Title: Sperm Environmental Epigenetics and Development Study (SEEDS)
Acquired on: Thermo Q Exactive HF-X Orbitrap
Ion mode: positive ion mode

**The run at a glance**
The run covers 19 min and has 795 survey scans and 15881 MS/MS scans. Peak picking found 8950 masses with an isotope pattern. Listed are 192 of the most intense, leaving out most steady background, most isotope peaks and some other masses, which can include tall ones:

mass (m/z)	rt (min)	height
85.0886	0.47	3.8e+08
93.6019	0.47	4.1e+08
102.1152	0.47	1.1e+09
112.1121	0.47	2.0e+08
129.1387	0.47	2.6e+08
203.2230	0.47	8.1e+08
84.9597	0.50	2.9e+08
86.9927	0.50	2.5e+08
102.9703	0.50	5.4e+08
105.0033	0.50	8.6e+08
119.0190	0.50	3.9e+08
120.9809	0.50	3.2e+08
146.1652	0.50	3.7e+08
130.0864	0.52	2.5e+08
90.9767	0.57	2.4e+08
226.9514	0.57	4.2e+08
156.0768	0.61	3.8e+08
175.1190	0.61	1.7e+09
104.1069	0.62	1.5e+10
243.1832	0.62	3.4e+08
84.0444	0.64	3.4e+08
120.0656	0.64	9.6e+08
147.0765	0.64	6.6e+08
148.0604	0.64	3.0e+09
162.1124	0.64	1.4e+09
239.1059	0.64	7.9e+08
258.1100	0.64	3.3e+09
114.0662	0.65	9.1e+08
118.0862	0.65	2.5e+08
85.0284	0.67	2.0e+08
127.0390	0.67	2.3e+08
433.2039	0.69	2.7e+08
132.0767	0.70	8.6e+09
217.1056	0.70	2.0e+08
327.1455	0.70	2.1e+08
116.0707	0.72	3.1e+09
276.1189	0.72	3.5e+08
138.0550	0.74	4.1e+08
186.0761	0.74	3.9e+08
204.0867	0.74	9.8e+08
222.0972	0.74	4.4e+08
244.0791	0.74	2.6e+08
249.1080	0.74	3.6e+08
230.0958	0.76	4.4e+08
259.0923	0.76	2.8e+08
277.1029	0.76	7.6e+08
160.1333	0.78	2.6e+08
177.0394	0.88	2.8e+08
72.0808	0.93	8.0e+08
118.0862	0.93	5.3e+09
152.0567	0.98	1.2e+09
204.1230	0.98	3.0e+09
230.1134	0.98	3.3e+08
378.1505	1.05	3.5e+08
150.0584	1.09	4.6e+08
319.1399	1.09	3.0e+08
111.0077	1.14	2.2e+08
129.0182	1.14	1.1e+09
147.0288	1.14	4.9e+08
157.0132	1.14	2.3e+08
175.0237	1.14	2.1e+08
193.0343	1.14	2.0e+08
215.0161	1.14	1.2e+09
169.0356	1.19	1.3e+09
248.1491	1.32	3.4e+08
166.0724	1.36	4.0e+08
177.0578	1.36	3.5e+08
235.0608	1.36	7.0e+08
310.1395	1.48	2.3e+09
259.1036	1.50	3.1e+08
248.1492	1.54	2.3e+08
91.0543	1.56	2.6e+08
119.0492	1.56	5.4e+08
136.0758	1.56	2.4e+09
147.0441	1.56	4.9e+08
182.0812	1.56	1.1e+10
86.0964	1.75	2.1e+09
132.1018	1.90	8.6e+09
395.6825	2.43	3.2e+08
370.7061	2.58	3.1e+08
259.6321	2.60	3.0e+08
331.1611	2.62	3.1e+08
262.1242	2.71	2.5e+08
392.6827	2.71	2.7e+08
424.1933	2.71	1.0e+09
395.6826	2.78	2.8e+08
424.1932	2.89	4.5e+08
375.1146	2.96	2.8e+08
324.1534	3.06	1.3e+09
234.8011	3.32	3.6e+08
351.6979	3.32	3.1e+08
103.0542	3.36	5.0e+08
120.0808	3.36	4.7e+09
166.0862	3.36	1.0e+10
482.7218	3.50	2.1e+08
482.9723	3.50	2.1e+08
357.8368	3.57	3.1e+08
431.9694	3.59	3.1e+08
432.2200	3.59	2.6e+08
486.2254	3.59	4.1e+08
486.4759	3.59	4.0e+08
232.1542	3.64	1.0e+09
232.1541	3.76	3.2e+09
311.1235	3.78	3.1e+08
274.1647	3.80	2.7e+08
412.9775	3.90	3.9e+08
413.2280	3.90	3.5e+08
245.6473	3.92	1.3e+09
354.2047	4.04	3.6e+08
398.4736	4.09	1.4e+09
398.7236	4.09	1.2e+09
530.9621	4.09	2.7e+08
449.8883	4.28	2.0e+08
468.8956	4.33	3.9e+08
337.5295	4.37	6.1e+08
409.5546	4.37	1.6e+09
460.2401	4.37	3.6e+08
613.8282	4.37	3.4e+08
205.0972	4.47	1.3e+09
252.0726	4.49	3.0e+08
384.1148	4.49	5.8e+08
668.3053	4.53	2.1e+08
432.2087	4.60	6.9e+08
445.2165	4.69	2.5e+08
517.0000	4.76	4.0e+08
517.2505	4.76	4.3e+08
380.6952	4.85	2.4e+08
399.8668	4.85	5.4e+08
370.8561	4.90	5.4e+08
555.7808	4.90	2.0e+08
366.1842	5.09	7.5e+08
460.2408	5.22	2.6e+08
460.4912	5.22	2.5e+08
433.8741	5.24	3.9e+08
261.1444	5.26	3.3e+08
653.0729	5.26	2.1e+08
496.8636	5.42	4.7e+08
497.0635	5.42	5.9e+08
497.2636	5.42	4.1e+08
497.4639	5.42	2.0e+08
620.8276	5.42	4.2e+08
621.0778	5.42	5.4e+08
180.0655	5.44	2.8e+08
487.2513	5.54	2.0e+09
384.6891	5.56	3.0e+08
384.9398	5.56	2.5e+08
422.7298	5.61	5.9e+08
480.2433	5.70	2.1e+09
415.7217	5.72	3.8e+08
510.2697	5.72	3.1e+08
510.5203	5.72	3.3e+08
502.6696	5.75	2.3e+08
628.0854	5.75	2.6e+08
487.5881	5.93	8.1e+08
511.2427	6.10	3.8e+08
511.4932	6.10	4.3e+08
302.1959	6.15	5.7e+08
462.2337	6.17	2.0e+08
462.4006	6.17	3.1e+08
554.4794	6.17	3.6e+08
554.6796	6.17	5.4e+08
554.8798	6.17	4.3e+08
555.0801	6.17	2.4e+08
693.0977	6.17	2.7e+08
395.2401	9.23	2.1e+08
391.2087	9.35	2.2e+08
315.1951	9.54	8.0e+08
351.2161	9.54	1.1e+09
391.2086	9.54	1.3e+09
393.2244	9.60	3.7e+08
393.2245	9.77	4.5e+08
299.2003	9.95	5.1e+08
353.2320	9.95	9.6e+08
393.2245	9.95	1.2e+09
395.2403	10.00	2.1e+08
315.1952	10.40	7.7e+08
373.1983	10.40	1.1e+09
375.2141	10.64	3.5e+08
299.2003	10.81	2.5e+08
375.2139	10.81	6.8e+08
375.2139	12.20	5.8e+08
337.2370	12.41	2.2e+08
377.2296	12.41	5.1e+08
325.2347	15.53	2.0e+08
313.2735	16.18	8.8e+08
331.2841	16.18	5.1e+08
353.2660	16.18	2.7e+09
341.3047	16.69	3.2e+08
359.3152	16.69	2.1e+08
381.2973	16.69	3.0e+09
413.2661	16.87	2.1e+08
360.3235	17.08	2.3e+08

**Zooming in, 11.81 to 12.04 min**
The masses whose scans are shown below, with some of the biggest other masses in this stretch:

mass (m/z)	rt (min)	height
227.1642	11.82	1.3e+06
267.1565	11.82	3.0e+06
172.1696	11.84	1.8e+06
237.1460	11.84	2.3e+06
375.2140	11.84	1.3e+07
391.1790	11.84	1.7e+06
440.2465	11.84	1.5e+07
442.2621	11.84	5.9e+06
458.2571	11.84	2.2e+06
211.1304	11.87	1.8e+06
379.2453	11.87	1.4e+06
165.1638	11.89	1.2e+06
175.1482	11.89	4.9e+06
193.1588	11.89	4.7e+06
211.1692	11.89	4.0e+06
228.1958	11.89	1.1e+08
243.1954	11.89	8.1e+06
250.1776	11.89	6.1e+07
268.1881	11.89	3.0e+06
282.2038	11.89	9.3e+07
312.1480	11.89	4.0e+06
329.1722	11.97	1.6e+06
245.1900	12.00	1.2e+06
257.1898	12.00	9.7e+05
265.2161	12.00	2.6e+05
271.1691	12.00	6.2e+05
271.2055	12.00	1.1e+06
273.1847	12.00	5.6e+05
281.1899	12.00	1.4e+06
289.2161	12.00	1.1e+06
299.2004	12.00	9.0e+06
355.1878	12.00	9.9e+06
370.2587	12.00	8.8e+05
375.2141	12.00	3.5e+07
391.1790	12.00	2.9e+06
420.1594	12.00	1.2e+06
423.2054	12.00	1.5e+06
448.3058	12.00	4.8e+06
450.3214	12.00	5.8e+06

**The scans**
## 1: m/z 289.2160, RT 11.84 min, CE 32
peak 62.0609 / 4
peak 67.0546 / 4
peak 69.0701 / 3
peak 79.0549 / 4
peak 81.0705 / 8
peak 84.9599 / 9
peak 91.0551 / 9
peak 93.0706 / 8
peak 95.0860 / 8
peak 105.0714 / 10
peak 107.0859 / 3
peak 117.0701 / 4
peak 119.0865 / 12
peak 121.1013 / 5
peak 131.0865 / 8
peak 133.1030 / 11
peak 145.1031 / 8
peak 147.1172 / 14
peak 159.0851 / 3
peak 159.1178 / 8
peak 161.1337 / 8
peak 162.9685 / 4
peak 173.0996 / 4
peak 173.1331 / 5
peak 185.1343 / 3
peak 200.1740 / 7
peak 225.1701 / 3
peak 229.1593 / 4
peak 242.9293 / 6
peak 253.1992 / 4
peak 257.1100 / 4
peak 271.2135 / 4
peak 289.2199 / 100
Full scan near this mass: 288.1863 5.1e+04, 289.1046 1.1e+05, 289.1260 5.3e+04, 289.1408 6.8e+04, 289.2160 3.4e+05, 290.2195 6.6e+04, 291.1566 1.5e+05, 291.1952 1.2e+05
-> Fragments with one fitting formula: 173.1331 C13H17+, 147.1172 C11H15+, 121.1013 C9H13+, 117.0701 C9H9+, 107.0859 C8H11+, 95.0860 C7H11+, 79.0549 C6H7+, 69.0701 C5H9+, 67.0546 C5H7+. No confident formula. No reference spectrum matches.

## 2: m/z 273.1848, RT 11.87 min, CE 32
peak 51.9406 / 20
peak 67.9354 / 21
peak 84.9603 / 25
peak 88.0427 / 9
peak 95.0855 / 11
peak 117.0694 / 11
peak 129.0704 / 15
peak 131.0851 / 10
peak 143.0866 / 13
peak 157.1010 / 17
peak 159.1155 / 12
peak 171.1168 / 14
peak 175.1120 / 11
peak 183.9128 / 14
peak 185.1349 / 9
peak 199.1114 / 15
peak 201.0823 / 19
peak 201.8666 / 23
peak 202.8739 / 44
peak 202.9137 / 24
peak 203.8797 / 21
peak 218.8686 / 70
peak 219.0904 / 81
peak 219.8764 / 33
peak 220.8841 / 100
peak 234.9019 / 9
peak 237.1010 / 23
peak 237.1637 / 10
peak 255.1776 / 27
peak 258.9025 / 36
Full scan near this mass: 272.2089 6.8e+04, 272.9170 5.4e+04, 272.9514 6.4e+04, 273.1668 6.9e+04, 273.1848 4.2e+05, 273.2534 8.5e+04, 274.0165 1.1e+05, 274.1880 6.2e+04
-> The ion is C18H25O2+. A better scan would help confirm this. Some main peaks are unassigned, so the spectrum may be mixed.

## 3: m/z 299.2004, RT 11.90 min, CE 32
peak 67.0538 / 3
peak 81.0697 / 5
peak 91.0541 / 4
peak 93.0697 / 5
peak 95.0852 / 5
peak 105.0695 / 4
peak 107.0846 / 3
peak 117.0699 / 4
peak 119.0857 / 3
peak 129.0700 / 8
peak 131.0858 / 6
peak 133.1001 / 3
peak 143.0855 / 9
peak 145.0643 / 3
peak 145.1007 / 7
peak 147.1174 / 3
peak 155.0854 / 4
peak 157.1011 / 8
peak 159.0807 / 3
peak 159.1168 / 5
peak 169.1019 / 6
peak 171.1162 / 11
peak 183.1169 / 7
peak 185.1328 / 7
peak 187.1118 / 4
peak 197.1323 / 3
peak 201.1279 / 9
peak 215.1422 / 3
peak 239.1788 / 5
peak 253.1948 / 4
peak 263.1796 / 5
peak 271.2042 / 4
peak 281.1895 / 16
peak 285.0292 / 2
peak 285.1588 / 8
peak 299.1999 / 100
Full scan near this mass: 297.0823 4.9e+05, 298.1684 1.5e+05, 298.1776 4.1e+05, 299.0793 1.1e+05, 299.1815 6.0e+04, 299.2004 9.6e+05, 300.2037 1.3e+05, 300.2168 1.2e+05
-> The ion is C20H27O2+.
Assigned peaks: m/z 299.1999 C20H27O2+ (precursor) | m/z 281.1895 C20H25O+ loss of H2O | m/z 263.1796 C20H23+ loss of 2 H2O | m/z 253.1948 C19H25+ loss of CH2O2 | m/z 239.1788 C18H23+ loss of C2H4O2 | m/z 215.1422 C15H19O+ loss of C5H8O | m/z 201.1279 C14H17O+ loss of C6H10O | m/z 197.1323 C15H17+ | m/z 187.1118 C13H15O+ | m/z 185.1328 C14H17+ | m/z 183.1169 C14H15+ | m/z 171.1162 C13H15+ | m/z 169.1019 C13H13+ | m/z 159.1168 C12H15+ | m/z 159.0807 C11H11O+ | m/z 157.1011 C12H13+ | m/z 155.0854 C12H11+ | m/z 147.1174 C11H15+ | m/z 145.1007 C11H13+ | m/z 145.0643 C10H9O+ | m/z 143.0855 C11H11+ | m/z 131.0858 C10H11+ | m/z 129.0700 C10H9+ | m/z 119.0857 C9H11+ | m/z 117.0699 C9H9+ | m/z 105.0695 C8H9+ | m/z 95.0852 C7H11+ | m/z 93.0697 C7H9+ | m/z 91.0541 C7H7+ | m/z 81.0697 C6H9+ | m/z 67.0538 C5H7+

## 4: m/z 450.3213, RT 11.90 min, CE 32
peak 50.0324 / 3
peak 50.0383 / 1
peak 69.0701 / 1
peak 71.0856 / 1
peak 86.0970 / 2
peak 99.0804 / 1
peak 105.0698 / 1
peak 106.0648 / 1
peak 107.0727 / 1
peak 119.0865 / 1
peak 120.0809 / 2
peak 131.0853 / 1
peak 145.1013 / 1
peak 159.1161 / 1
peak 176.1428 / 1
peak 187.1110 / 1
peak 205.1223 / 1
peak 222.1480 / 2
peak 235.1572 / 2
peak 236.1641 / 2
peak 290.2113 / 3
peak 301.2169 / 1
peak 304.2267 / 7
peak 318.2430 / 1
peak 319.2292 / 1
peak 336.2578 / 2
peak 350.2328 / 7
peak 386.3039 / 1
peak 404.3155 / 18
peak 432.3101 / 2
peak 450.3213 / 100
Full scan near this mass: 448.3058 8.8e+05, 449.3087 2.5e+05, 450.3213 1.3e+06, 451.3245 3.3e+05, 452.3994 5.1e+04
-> The ion is C26H44NO5+.
Assigned peaks: m/z 450.3213 C26H44NO5+ (precursor) | m/z 432.3101 C26H42NO4+ loss of H2O | m/z 404.3155 C25H42NO3+ loss of CH2O2 | m/z 350.2328 C20H32NO4+ | m/z 318.2430 C20H32NO2+ | m/z 304.2267 C19H30NO2+ | m/z 290.2113 C18H28NO2+ | m/z 236.1641 C14H22NO2+ | m/z 222.1480 C13H20NO2+ | m/z 187.1110 C13H15O+ | m/z 176.1428 C12H18N+ | m/z 159.1161 C12H15+ | m/z 120.0809 C8H10N+ | m/z 106.0648 C7H8N+ | m/z 99.0804 C6H11O+ | m/z 86.0970 C5H12N+ | m/z 71.0856 C5H11+

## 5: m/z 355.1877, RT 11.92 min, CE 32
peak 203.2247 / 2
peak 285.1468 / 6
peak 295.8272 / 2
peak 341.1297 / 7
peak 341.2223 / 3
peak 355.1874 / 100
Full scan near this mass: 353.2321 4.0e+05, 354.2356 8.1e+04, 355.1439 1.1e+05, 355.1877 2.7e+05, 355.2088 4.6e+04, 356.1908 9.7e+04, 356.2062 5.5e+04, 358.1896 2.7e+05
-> Best ion formula, uncertain: C20H28NaO4+.

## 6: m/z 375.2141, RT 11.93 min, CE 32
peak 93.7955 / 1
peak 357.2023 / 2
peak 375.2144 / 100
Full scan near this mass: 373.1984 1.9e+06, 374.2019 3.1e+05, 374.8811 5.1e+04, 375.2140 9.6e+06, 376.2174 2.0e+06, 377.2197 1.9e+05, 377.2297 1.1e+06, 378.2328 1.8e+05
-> The ion is C20H32NaO5+. A better scan would help confirm this.

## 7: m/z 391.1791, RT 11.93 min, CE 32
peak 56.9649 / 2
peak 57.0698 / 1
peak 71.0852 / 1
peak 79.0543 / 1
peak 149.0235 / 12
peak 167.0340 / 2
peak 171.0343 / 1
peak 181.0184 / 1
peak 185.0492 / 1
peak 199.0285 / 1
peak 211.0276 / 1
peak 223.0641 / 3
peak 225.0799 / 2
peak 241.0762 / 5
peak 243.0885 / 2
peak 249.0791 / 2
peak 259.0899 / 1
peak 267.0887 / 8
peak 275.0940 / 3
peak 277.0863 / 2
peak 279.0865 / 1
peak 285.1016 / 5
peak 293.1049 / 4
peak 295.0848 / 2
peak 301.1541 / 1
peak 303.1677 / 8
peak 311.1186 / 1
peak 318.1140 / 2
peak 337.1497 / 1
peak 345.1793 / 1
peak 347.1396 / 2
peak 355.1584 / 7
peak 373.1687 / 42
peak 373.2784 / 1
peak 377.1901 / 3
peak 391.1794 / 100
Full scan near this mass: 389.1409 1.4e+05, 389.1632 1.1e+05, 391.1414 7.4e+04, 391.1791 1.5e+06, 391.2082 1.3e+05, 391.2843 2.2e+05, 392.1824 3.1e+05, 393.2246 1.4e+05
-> Losses from the precursor: H2O to 373.1687, 2 H2O to 355.1584. No confident formula. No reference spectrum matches.

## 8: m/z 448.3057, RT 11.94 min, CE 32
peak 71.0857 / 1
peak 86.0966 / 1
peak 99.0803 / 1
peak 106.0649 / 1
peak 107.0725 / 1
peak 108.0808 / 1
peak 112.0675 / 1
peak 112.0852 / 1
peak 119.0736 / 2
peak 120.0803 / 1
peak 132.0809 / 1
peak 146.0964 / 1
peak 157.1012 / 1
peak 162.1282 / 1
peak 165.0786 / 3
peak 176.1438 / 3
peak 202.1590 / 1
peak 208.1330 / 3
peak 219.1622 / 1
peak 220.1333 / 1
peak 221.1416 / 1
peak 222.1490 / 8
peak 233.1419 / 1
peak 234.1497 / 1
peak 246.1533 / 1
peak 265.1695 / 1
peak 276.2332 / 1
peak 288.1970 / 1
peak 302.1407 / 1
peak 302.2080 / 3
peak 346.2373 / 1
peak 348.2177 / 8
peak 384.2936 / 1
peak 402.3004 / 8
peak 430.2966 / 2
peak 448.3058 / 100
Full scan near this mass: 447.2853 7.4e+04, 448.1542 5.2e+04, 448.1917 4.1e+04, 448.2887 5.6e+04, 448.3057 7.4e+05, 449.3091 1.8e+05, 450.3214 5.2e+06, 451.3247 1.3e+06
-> The ion is C26H42NO5+.
Assigned peaks: m/z 448.3058 C26H42NO5+ (precursor) | m/z 430.2966 C26H40NO4+ loss of H2O | m/z 402.3004 C25H40NO3+ loss of CH2O2 | m/z 348.2177 C20H30NO4+ | m/z 346.2373 C21H32NO3+ | m/z 288.1970 C18H26NO2+ | m/z 276.2332 C18H30NO+ | m/z 234.1497 C14H20NO2+ | m/z 233.1419 C14H19NO2+• | m/z 222.1490 C13H20NO2+ | m/z 221.1416 C13H19NO2+• | m/z 220.1333 C13H18NO2+ | m/z 208.1330 C12H18NO2+ | m/z 202.1590 C14H20N+ | m/z 176.1438 C12H18N+ | m/z 165.0786 C9H11NO2+• | m/z 162.1282 C11H16N+ | m/z 157.1012 C12H13+ | m/z 146.0964 C10H12N+ | m/z 132.0809 C9H10N+ | m/z 120.0803 C8H10N+ | m/z 119.0736 C8H9N+• | m/z 108.0808 C7H10N+ | m/z 107.0725 C7H9N+• | m/z 106.0649 C7H8N+ | m/z 99.0803 C6H11O+ | m/z 86.0966 C5H12N+ | m/z 71.0857 C5H11+

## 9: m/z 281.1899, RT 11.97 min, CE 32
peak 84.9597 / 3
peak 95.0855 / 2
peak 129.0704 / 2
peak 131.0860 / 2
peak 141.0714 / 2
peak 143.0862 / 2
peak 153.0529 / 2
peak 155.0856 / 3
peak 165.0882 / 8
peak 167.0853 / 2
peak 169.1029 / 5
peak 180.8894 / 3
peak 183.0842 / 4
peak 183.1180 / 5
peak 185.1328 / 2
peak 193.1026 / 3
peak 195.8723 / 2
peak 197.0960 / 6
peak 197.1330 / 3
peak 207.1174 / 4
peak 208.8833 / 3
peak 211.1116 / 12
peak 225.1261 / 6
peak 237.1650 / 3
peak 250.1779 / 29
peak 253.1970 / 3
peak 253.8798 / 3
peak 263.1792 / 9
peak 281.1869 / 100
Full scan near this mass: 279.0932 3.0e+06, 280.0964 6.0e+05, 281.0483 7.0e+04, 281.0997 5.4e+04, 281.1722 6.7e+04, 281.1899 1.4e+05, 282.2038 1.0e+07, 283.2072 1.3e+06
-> Losses from the precursor: H2O to 263.1792. Fragments with one fitting formula: 155.0856 C12H11+, 131.0860 C10H11+, 129.0704 C10H9+, 95.0855 C7H11+. No confident formula. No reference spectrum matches. The spectrum may be mixed.

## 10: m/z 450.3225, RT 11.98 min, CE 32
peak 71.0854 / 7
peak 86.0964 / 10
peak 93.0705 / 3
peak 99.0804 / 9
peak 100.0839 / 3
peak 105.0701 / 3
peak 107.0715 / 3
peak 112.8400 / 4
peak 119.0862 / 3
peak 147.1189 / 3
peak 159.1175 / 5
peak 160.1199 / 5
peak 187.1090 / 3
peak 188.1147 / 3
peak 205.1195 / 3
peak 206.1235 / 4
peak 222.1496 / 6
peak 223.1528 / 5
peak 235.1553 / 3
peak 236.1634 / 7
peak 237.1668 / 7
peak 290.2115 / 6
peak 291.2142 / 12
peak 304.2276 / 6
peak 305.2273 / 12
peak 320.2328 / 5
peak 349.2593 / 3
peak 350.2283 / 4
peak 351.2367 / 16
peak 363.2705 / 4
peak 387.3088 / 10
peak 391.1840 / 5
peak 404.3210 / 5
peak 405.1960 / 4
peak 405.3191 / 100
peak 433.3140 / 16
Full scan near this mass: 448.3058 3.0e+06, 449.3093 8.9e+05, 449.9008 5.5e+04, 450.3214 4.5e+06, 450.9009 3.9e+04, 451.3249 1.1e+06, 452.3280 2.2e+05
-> The ion is C26H44NO5+. A better scan would help confirm this. Some main peaks are unassigned, so the spectrum may be mixed.

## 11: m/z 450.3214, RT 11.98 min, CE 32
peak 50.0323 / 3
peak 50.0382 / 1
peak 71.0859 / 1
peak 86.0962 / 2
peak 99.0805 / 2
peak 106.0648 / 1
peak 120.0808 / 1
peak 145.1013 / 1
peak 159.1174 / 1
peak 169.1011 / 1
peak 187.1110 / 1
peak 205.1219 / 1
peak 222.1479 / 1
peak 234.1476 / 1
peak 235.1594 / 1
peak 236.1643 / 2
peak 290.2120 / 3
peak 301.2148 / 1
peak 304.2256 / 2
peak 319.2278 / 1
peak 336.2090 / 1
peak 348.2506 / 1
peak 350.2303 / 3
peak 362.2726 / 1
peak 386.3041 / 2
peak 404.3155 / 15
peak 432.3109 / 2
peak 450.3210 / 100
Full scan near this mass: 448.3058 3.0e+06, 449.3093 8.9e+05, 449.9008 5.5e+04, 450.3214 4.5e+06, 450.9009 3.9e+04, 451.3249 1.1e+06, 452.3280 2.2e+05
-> The ion is C26H44NO5+.
Assigned peaks: m/z 450.3210 C26H44NO5+ (precursor) | m/z 432.3109 C26H42NO4+ loss of H2O | m/z 404.3155 C25H42NO3+ loss of CH2O2 | m/z 319.2278 C20H31O3+ | m/z 290.2120 C18H28NO2+ | m/z 236.1643 C14H22NO2+ | m/z 205.1219 C13H17O2+ | m/z 187.1110 C13H15O+ | m/z 159.1174 C12H15+ | m/z 145.1013 C11H13+ | m/z 120.0808 C8H10N+ | m/z 106.0648 C7H8N+ | m/z 99.0805 C6H11O+ | m/z 86.0962 C5H12N+ | m/z 71.0859 C5H11+

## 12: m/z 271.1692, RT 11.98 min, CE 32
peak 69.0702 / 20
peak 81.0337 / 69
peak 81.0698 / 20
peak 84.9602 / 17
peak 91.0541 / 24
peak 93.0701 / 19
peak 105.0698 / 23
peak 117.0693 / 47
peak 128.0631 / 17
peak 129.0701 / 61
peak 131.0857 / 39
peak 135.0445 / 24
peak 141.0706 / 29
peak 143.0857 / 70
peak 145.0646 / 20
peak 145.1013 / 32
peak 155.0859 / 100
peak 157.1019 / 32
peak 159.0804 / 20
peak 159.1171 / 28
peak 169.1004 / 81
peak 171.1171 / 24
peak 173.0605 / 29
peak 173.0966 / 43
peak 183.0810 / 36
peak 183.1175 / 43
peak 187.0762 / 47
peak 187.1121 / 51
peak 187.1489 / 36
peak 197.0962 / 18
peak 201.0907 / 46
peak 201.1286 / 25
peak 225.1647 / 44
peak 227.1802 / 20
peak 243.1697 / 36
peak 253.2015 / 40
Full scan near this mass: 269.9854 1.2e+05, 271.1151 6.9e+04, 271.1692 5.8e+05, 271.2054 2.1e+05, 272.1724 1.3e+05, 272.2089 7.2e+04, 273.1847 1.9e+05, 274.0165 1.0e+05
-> The ion is C18H23O2+. May be an in-source fragment.
Assigned peaks: m/z 227.1802 C17H23+ loss of CO2 | m/z 225.1647 C17H21+ loss of CH2O2 | m/z 201.0907 C13H13O2+ loss of C5H10 | m/z 197.0962 C14H13O+ loss of C4H10O | m/z 187.1489 C14H19+ loss of C4H4O2 | m/z 187.1121 C13H15O+ loss of C5H8O | m/z 187.0762 C12H11O2+ loss of C6H12 | m/z 183.1175 C14H15+ loss of C4H8O2 | m/z 183.0810 C13H11O+ loss of C5H12O | m/z 173.0966 C12H13O+ loss of C6H10O | m/z 173.0605 C11H9O2+ loss of C7H14 | m/z 171.1171 C13H15+ | m/z 169.1004 C13H13+ | m/z 159.1171 C12H15+ | m/z 159.0804 C11H11O+ | m/z 157.1019 C12H13+ | m/z 155.0859 C12H11+ | m/z 145.1013 C11H13+ | m/z 145.0646 C10H9O+ | m/z 143.0857 C11H11+ | m/z 141.0706 C11H9+ | m/z 135.0445 C8H7O2+ | m/z 131.0857 C10H11+ | m/z 129.0701 C10H9+ | m/z 128.0631 C10H8+• | m/z 117.0693 C9H9+ | m/z 105.0698 C8H9+ | m/z 93.0701 C7H9+ | m/z 91.0541 C7H7+ | m/z 81.0698 C6H9+ | m/z 81.0337 C5H5O+ | m/z 69.0702 C5H9+

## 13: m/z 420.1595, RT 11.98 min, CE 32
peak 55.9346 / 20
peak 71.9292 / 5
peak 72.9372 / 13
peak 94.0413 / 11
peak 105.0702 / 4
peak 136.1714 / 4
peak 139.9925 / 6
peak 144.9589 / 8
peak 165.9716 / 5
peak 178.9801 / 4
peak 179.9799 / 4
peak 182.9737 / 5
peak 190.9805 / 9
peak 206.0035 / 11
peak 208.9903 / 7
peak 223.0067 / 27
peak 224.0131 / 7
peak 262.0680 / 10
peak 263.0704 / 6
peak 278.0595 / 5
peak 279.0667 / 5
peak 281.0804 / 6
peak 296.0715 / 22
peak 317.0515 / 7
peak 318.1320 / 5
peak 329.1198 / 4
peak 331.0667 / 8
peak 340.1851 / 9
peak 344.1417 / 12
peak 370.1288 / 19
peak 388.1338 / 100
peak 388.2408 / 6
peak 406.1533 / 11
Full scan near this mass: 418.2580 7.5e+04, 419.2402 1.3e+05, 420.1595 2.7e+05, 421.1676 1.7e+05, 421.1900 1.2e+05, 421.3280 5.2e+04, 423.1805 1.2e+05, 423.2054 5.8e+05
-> Reads as iron adduct ion (FeC18H35NO4Cl+).

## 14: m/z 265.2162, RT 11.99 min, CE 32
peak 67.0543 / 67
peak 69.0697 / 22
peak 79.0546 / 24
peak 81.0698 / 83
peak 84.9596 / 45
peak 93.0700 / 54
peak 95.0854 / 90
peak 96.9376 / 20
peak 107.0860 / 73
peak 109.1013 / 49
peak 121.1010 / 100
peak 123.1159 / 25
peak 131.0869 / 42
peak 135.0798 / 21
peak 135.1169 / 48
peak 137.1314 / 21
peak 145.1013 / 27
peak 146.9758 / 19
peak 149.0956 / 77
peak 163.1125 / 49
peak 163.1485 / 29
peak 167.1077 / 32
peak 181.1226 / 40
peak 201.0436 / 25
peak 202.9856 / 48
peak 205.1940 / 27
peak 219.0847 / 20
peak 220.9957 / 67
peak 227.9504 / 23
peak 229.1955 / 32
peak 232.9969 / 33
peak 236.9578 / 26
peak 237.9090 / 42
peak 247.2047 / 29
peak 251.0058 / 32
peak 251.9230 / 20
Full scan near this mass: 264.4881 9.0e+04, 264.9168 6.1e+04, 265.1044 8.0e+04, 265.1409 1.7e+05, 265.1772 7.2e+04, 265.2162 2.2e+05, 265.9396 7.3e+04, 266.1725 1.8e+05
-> The ion is C17H29O2+.
Assigned peaks: m/z 229.1955 C17H25+ loss of 2 H2O | m/z 181.1226 C11H17O2+ loss of C6H12 | m/z 167.1077 C10H15O2+ loss of C7H14 | m/z 163.1485 C12H19+ | m/z 163.1125 C11H15O+ | m/z 149.0956 C10H13O+ | m/z 145.1013 C11H13+ | m/z 135.1169 C10H15+ | m/z 135.0798 C9H11O+ | m/z 123.1159 C9H15+ | m/z 121.1010 C9H13+ | m/z 109.1013 C8H13+ | m/z 107.0860 C8H11+ | m/z 95.0854 C7H11+ | m/z 93.0700 C7H9+ | m/z 81.0698 C6H9+ | m/z 79.0546 C6H7+ | m/z 69.0697 C5H9+ | m/z 67.0543 C5H7+

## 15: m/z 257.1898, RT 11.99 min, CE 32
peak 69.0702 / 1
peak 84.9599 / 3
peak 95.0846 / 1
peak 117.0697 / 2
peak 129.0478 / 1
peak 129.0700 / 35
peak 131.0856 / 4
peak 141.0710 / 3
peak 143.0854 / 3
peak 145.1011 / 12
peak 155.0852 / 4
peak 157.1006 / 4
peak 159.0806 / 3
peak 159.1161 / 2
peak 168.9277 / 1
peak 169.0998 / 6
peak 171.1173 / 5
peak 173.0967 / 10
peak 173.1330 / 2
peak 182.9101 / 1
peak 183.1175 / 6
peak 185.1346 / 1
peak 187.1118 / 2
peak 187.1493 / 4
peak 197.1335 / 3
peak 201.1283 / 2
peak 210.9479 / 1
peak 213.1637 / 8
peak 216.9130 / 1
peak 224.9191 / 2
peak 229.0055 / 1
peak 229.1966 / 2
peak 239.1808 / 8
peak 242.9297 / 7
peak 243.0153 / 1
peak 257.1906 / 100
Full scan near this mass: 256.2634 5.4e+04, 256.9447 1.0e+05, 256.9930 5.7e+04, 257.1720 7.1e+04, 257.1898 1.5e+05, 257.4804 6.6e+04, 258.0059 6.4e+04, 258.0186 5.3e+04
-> The ion is C18H25O+.
Assigned peaks: m/z 257.1906 C18H25O+ (precursor) | m/z 213.1637 C16H21+ loss of C2H4O | m/z 201.1283 C14H17O+ loss of C4H8 | m/z 197.1335 C15H17+ loss of C3H8O | m/z 187.1118 C13H15O+ loss of C5H10 | m/z 183.1175 C14H15+ loss of C4H10O | m/z 173.1330 C13H17+ loss of C5H8O | m/z 173.0967 C12H13O+ loss of C6H12 | m/z 171.1173 C13H15+ loss of C5H10O | m/z 159.1161 C12H15+ loss of C6H10O | m/z 159.0806 C11H11O+ loss of C7H14 | m/z 157.1006 C12H13+ | m/z 155.0852 C12H11+ | m/z 145.1011 C11H13+ | m/z 143.0854 C11H11+ | m/z 131.0856 C10H11+ | m/z 129.0700 C10H9+ | m/z 117.0697 C9H9+ | m/z 69.0702 C5H9+

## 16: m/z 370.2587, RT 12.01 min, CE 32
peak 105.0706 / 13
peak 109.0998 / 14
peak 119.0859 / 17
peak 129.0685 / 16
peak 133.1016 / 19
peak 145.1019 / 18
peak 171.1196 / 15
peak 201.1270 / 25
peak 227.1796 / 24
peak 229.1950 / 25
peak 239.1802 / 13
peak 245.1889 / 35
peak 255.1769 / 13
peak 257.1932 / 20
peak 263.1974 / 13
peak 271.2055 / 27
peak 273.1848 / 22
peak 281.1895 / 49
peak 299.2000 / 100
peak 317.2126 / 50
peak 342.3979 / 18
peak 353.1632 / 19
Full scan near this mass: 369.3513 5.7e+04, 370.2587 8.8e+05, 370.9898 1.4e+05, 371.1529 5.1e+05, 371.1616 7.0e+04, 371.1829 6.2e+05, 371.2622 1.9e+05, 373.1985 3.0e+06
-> Likely Prostaglandin E2, CCCCCC(O)C=CC1C(O)CC(=O)C1CC=CCCCC(=O)O or a close isomer (C20H32O5, [M+NH4]+).
Candidates for C20H32O5 [M+NH4]+, with the chance of each: Prostaglandin E2, CCCCCC(O)C=CC1C(O)CC(=O)C1CC=CCCCC(=O)O 47% | CCCCCC=CCC1C(=O)CC(O)C1C=CC(O)CCCC(=O)O 9% | none of these 44%
Assigned peaks: m/z 299.2000 C20H27O2+ | m/z 281.1895 C20H25O+ | m/z 273.1848 C18H25O2+ | m/z 271.2055 C19H27O+ | m/z 239.1802 C18H23+ | m/z 229.1950 C17H25+ | m/z 227.1796 C17H23+ | m/z 201.1270 C14H17O+ | m/z 145.1019 C11H13+ | m/z 133.1016 C10H13+ | m/z 119.0859 C9H11+ | m/z 105.0706 C8H9+

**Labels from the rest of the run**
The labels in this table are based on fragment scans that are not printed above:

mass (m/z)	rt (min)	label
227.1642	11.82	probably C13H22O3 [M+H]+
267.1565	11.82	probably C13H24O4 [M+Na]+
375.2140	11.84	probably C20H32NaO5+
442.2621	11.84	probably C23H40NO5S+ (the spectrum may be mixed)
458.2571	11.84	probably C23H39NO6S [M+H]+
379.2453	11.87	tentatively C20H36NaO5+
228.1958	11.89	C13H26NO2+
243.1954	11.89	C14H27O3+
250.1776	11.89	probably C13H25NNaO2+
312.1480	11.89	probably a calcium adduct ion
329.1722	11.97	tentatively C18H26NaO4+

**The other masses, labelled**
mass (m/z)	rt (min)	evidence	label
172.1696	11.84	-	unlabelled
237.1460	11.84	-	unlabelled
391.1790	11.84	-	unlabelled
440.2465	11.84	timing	probably [M+H-H2O]+ of the molecule that gives 458.2571 (C23H39NO6S)
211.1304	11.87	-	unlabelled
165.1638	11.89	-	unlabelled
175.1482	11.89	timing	probably [M+H-2H2O]+ of the molecule that gives 228.1958 (C13H22O2)
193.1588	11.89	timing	probably [M+H-H2O]+ of the molecule that gives 228.1958 (C13H22O2)
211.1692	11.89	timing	probably [M+H]+ of the molecule that gives 228.1958 (C13H22O2)
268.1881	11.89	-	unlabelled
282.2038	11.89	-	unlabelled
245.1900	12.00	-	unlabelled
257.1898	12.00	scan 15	C18H25O+
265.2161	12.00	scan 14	C17H29O2+
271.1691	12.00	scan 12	C18H23O2+
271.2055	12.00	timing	probably an in-source fragment of the molecule that gives 370.2587 (likely Prostaglandin E2 or an isomer)
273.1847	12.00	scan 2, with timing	C18H25O2+, probably an in-source fragment of the molecule that gives 370.2587 (likely Prostaglandin E2 or an isomer)
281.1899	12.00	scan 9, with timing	probably an in-source fragment of the molecule that gives 370.2587 (likely Prostaglandin E2 or an isomer)
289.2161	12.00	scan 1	unlabelled
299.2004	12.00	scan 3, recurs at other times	C20H27O2+ (perhaps background, or a peak's tail)
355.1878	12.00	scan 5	tentatively C20H28NaO4+
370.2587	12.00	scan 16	likely Prostaglandin E2 or an isomer, C20H32O5 [M+NH4]+
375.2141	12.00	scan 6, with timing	probably [M+Na]+ of the molecule that gives 370.2587 (likely Prostaglandin E2 or an isomer)
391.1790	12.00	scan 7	unlabelled
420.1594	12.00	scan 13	probably an iron adduct ion
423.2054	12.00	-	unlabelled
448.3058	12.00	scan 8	C26H42NO5+
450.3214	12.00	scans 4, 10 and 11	C26H44NO5+

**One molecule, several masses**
- At 11.84 min, 2 masses probably come from one molecule, C23H39NO6S: 458.2571 [M+H]+ and 440.2465 [M+H-H2O]+.
- At 11.89 min, 4 masses probably come from one molecule, C13H22O2: 228.1958 [M+NH4]+, 211.1692 [M+H]+, 193.1588 [M+H-H2O]+ and 175.1482 [M+H-2H2O]+.
- At 12.00 min, 5 masses probably come from one molecule, likely Prostaglandin E2 or an isomer (C20H32O5): 370.2587 [M+NH4]+, 375.2141 [M+Na]+, 271.2055 fragment, 273.1847 fragment and 281.1899 fragment.